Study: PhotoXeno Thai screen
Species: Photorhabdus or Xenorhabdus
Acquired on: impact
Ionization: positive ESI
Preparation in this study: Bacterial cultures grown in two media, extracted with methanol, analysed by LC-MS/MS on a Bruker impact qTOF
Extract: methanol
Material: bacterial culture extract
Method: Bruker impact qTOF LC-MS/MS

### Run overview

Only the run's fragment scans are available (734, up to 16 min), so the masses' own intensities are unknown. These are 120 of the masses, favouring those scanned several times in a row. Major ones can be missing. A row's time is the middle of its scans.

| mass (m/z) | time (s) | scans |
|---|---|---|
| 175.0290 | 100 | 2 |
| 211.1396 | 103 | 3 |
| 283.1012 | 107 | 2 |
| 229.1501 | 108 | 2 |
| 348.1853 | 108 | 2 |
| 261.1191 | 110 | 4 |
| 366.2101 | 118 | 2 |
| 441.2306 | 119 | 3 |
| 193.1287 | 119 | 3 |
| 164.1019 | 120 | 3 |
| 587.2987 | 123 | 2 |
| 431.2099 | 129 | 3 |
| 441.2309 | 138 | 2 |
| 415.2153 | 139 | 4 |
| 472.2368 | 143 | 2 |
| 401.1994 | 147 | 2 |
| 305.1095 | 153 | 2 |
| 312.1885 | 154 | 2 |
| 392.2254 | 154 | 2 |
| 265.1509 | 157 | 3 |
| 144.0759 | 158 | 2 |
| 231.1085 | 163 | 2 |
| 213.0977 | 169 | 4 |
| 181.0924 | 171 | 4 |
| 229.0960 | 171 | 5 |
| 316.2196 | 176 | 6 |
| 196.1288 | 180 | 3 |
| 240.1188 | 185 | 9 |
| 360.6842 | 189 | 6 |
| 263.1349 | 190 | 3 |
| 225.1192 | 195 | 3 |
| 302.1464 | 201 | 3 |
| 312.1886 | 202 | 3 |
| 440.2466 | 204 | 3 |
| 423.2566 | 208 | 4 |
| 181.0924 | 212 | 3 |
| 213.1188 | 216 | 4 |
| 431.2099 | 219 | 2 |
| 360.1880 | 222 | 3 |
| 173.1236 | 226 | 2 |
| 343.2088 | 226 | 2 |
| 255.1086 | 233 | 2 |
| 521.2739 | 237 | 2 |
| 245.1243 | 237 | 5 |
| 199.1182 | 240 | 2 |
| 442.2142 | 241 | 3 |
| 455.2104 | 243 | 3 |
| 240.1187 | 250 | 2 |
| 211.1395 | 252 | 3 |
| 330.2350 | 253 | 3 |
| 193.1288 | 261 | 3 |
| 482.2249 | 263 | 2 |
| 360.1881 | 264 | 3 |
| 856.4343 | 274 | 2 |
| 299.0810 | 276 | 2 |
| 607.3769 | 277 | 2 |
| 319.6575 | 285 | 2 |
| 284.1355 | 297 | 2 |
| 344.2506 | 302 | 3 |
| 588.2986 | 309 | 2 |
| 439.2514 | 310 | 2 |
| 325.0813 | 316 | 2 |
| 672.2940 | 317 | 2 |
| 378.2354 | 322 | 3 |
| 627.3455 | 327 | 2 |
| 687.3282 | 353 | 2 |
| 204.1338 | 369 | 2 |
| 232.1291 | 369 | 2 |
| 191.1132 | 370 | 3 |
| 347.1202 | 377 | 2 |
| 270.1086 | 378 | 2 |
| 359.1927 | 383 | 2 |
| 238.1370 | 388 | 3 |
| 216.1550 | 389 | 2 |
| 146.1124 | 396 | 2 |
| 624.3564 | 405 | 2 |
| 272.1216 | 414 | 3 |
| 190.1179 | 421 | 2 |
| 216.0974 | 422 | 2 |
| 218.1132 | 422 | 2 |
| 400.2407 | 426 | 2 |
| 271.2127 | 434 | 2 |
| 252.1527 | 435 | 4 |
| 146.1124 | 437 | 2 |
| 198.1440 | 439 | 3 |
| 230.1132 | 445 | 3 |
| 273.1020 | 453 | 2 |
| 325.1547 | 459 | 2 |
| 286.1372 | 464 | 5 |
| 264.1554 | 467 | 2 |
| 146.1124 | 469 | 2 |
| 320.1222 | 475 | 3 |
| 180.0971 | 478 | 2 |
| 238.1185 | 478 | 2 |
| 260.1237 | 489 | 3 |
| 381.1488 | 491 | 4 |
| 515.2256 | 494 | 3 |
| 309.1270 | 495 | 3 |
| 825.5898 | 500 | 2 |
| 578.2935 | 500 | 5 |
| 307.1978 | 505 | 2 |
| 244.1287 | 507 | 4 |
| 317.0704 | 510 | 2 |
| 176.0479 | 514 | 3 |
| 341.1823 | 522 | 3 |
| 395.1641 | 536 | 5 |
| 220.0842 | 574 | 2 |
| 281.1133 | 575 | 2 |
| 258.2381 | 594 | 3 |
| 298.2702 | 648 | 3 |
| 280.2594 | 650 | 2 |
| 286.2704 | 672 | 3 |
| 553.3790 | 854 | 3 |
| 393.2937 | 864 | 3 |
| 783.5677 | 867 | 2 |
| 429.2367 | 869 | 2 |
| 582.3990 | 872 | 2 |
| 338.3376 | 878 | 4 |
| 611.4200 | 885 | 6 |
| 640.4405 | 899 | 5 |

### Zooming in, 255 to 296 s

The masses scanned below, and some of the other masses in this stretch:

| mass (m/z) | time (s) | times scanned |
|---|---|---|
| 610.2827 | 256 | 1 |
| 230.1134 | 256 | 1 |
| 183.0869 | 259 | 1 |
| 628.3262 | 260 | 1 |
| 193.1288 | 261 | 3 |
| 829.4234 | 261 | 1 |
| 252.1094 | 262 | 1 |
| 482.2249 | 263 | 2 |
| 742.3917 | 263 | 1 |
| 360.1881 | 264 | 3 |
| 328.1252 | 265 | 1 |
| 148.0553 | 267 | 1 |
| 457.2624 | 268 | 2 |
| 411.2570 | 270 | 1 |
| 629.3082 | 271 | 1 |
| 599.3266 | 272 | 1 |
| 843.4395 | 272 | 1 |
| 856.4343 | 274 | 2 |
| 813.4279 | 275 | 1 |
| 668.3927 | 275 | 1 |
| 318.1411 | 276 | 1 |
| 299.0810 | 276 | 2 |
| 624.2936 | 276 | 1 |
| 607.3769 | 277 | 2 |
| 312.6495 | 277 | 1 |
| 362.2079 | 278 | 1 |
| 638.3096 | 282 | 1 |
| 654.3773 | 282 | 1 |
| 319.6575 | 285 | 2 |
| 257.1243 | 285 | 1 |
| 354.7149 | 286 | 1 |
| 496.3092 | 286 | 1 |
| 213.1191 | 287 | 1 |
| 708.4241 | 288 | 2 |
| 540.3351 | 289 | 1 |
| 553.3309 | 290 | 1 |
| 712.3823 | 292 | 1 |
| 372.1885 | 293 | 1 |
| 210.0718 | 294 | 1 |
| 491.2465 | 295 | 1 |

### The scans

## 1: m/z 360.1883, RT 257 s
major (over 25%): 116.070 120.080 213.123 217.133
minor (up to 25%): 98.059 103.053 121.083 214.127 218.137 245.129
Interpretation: Likely Phe-Pro-Pro, NC(Cc1ccccc1)C(=O)N1CCCC1C(=O)N1CCCC1C(=O)O or a close isomer (C19H25N3O4, [M+H]+). Estimated probability 0.76.
Annotated peaks:
245.129: C14H17N2O2+
217.133: C13H17N2O+
213.123: C10H17N2O3+
116.070: C5H10NO2+
103.053: C8H7+
98.059: C5H8NO+

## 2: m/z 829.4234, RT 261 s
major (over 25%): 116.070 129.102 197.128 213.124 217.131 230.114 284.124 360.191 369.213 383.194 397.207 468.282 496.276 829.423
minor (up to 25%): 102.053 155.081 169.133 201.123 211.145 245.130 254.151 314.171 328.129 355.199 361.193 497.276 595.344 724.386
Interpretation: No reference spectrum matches. Formula: undetermined. By mass alone: 116.070 C5H10NO2+, 102.053 C4H8NO2+.

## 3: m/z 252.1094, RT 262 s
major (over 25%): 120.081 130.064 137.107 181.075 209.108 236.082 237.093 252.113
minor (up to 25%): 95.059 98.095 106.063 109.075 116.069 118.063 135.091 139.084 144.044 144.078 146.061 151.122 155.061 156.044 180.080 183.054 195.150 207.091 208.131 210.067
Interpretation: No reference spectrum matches. Formula: undetermined. By mass alone: 116.069 C5H10NO2+, 98.095 C6H12N+.

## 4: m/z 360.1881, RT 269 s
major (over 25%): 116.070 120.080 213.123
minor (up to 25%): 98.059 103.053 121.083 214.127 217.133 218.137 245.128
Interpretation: Likely Phe-Pro-Pro, NC(Cc1ccccc1)C(=O)N1CCCC1C(=O)N1CCCC1C(=O)O or a close isomer (C19H25N3O4, [M+H]+). Estimated probability 0.76.
Annotated peaks:
245.128: C14H17N2O2+
217.133: C13H17N2O+
213.123: C10H17N2O3+
116.070: C5H10NO2+
103.053: C8H7+
98.059: C5H8NO+

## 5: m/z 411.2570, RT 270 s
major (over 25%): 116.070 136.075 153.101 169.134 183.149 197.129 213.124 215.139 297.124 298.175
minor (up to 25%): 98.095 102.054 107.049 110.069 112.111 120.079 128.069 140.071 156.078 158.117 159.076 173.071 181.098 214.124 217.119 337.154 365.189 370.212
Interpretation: Ion C20H35N4O5+, likely [M+H]+ of C20H34N4O5; structure open. This scan alone may not settle the call. Estimated probability 0.79.
Annotated peaks:
215.139: C10H19N2O3+
197.129: C10H17N2O2+
183.149: C10H19N2O+
173.071: C10H9N2O+
169.134: C9H17N2O+
159.076: C6H11N2O3+
158.117: C8H16NO2+
156.078: C11H10N+
153.101: C8H13N2O+
140.071: C7H10NO2+
136.075: C8H10NO+
128.069: C6H10NO2+
116.070: C5H10NO2+
112.111: C7H14N+
110.069: C5H8N3+
107.049: C7H7O+
102.054: C4H8NO2+
98.095: C6H12N+

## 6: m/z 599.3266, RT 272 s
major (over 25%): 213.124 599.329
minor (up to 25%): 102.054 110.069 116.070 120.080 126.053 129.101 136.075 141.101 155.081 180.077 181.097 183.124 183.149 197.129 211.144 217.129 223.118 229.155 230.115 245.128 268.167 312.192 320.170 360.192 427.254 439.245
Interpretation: Ion C29H43N8O6+, likely [M+H]+ of C29H42N8O6; structure open. This scan alone may not settle the call. Estimated probability 0.87.
Annotated peaks:
599.329: C29H43N8O6+ (precursor)
217.129: C8H17N4O3+
211.144: C11H19N2O2+
197.129: C10H17N2O2+
183.149: C10H19N2O+
183.124: C8H15N4O+
181.097: C9H13N2O2+
155.081: C7H11N2O2+
141.101: C7H13N2O+
136.075: C8H10NO+
129.101: C6H13N2O+
116.070: C5H10NO2+
110.069: C5H8N3+
102.054: C4H8NO2+

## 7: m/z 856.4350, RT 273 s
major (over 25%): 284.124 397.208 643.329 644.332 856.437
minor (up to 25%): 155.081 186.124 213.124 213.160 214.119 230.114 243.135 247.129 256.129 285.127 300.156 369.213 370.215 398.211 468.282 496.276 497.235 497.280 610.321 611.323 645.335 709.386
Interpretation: Ion C37H62N9O14+, likely [M+H]+ of C37H61N9O14; structure open. Estimated probability 0.85. Likely class: Carboxylic acids and derivatives.
Annotated peaks:
856.437: C37H62N9O14+ (precursor)
213.124: C10H17N2O3+
186.124: C8H16N3O2+
155.081: C7H11N2O2+
Chance of each structure for C37H61N9O14 [M+H]+:
CCC(C)C(NC(=O)C(CCC(=O)O)NC(=O)CNC(=O)C1CCCN1C(=O)C(NC(=O)C(N)CC(N)=O)C(C)C)C(=O)NC(C(=O)NC(CCC(=O)O)C(=O)O)C(C)C (in silico): 0.07
CC(C)CC(NC(=O)C(CCC(=O)O)NC(=O)CNC(=O)C1CCCN1C(=O)C(NC(=O)C(N)CC(N)=O)C(C)C)C(=O)NC(C(=O)NC(CCC(=O)O)C(=O)O)C(C)C (in silico): 0.04
other: 0.89

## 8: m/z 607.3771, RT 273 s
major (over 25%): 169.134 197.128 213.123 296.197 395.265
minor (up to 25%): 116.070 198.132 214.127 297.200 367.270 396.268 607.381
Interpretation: Tentatively CC(C)C(NC(=O)C1CCCN1)C(=O)NC(C(=O)NC(C(=O)N1CCCC1C(=O)N1CCCC1C(=O)O)C(C)C)C(C)C or a related isomer (C30H50N6O7, [M+H]+). Estimated probability 0.65.
Annotated peaks:
607.381: C30H51N6O7+ (precursor)
213.123: C10H17N2O3+
197.128: C10H17N2O2+
169.134: C9H17N2O+
116.070: C5H10NO2+

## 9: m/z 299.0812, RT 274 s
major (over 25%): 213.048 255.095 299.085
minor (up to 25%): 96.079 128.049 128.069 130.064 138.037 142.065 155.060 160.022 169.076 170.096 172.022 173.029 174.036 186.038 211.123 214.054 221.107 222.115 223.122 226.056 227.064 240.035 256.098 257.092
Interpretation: Tentative composition C16H15N2O2S+. Estimated probability 0.72.
Annotated peaks:
299.085: C16H15N2O2S+ (precursor)
255.095: C15H15N2S+ (CO2 lost)
227.064: C13H11N2S+ (C3H4O2 lost)
223.122: C15H15N2+ (CO2S lost)
221.107: C15H13N2+ (CH2O2S lost)
213.048: C12H9N2S+ (C4H6O2 lost)
211.123: C14H15N2+ (C2O2S lost)
186.038: C11H8NS+
172.022: C10H6NS+
155.060: C10H7N2+
142.065: C10H8N+
138.037: C7H8NS+
130.064: C9H8N+
96.079: C6H10N+

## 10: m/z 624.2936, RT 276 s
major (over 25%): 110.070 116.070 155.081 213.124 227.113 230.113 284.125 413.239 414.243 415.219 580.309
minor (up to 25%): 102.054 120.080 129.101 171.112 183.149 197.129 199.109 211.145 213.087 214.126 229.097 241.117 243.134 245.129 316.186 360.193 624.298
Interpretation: Tentative composition C27H42N7O10+. This spectrum alone may not be enough to confirm it. Estimated probability 0.53.
Annotated peaks:
624.298: C27H42N7O10+ (precursor)
580.309: C26H42N7O8+ (CO2 lost)
213.124: C10H17N2O3+
183.149: C10H19N2O+
171.112: C8H15N2O2+
155.081: C7H11N2O2+
129.101: C6H13N2O+
116.070: C5H10NO2+
110.070: C5H8N3+
102.054: C4H8NO2+

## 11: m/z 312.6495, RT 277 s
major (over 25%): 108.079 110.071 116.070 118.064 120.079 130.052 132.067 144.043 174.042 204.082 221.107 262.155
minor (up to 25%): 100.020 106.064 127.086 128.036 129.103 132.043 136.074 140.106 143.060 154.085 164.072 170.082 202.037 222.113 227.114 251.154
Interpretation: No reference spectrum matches. Formula: undetermined.

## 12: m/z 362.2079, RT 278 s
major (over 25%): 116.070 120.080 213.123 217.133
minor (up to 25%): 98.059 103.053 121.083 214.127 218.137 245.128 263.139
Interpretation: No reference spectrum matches. Candidate ion formulas, none certain: C16H32N3O4S+ 0.21. By mass alone: 116.070 C5H10NO2+.

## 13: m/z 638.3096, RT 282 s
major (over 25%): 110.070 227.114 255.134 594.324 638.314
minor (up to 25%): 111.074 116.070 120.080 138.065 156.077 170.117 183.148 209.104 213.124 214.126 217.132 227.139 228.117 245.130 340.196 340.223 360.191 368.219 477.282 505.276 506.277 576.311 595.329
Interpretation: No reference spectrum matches. Formula: undetermined. Neutral losses: CO2 to 594.324. By mass alone: 116.070 C5H10NO2+.

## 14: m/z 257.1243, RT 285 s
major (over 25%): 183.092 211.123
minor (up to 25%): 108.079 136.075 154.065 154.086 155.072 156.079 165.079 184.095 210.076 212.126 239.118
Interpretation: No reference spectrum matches. Candidate ion formulas, none certain: C15H17N2O2+ 0.20.

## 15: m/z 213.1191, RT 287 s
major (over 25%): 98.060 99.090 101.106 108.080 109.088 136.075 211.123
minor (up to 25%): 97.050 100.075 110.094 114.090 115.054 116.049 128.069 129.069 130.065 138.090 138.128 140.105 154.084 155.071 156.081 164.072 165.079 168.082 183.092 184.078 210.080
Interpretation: Tentative composition C5H17N4O5+. May be an in-source fragment. Some main peaks are unassigned, so the spectrum may be mixed.

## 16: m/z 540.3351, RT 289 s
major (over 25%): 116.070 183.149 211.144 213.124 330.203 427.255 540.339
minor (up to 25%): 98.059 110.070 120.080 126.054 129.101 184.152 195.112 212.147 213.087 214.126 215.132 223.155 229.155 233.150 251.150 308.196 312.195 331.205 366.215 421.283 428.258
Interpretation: Tentative composition C26H46N5O7+. Estimated probability 0.59.
Annotated peaks:
540.339: C26H46N5O7+ (precursor)
308.196: C16H26N3O3+
213.087: C9H13N2O4+
211.144: C11H19N2O2+
195.112: C10H15N2O2+
183.149: C10H19N2O+
129.101: C6H13N2O+
126.054: C6H8NO2+
116.070: C5H10NO2+
110.070: C5H8N3+
98.059: C5H8NO+
Chance of each structure for C26H45N5O7 [M+H]+:
CCC(C)C(N)C(=O)N1CCCC1C(=O)N1CCCC1C(=O)NC(CC(C)C)C(=O)NC(C(=O)O)C(C)O: 0.13
CCC(C)C(N)C(=O)N1CCCC1C(=O)N1CCCC1C(=O)NC(C(=O)NC(C(=O)O)C(C)O)C(C)CC (in silico): 0.10
other: 0.77

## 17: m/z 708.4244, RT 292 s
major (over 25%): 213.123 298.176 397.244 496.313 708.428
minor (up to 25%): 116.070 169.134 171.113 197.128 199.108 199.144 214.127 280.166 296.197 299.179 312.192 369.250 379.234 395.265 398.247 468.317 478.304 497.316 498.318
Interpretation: Likely CC(C)C(NC(=O)C(NC(=O)C1CCCN1C(=O)C(N)C(C)O)C(C)C)C(=O)NC(C(=O)N1CCCC1C(=O)N1CCCC1C(=O)O)C(C)C or a close isomer (C34H57N7O9, [M+H]+). Estimated probability 0.79. Likely class: Polypeptides.
Annotated peaks:
708.428: C34H58N7O9+ (precursor)
213.123: C10H17N2O3+
199.108: C9H15N2O3+
197.128: C10H17N2O2+
171.113: C8H15N2O2+
169.134: C9H17N2O+
116.070: C5H10NO2+

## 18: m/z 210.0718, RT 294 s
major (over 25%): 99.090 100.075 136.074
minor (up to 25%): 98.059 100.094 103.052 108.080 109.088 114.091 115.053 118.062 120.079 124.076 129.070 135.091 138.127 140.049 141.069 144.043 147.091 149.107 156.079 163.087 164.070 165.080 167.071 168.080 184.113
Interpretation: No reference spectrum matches. Formula: undetermined.

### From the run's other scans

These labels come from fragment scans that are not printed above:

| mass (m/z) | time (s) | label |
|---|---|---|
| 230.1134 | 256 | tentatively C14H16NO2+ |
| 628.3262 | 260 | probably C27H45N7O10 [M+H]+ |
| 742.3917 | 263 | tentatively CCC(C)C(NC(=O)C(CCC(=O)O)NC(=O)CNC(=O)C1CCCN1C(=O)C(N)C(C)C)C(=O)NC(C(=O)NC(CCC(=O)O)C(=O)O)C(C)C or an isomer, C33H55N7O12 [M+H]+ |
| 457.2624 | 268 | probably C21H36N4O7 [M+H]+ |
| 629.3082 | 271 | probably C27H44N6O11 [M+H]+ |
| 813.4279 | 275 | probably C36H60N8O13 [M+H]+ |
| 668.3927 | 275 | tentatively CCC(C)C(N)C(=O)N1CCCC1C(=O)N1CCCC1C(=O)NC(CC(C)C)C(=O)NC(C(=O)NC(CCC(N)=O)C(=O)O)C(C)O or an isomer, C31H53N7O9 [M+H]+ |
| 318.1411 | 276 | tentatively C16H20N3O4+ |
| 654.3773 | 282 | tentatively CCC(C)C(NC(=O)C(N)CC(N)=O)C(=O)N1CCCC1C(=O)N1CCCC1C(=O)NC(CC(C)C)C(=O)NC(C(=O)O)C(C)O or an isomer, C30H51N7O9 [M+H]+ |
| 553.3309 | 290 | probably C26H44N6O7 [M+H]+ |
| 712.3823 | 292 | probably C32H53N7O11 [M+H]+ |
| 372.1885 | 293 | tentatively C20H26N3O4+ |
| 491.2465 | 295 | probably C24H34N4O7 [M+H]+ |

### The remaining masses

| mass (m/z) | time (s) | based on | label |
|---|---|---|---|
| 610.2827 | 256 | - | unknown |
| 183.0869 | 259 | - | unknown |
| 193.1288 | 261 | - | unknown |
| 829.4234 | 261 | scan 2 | unknown |
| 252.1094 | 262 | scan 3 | unknown |
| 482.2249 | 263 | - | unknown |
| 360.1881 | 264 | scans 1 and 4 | likely Phe-Pro-Pro or an isomer, C19H25N3O4 [M+H]+ |
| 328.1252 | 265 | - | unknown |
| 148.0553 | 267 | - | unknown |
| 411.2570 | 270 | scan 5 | probably C20H34N4O5 [M+H]+ |
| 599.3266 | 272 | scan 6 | probably C29H42N8O6 [M+H]+ |
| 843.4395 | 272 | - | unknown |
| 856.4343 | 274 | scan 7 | probably C37H61N9O14 [M+H]+ |
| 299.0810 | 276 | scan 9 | tentatively C16H15N2O2S+ |
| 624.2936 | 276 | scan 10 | tentatively C27H42N7O10+ |
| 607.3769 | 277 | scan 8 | tentatively CC(C)C(NC(=O)C1CCCN1)C(=O)NC(C(=O)NC(C(=O)N1CCCC1C(=O)N1CCCC1C(=O)O)C(C)C)C(C)C or an isomer, C30H50N6O7 [M+H]+ |
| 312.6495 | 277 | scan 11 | unknown |
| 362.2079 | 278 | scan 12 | unknown |
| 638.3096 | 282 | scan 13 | unknown |
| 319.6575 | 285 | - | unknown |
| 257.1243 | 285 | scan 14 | unknown |
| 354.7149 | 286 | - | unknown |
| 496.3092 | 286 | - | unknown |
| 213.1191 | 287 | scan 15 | tentatively C5H17N4O5+ (the spectrum may be mixed) |
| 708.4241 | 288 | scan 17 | likely CC(C)C(NC(=O)C(NC(=O)C1CCCN1C(=O)C(N)C(C)O)C(C)C)C(=O)NC(C(=O)N1CCCC1C(=O)N1CCCC1C(=O)O)C(C)C or an isomer, C34H57N7O9 [M+H]+ |
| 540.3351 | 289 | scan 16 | tentatively C26H46N5O7+ |
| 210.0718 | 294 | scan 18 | unknown |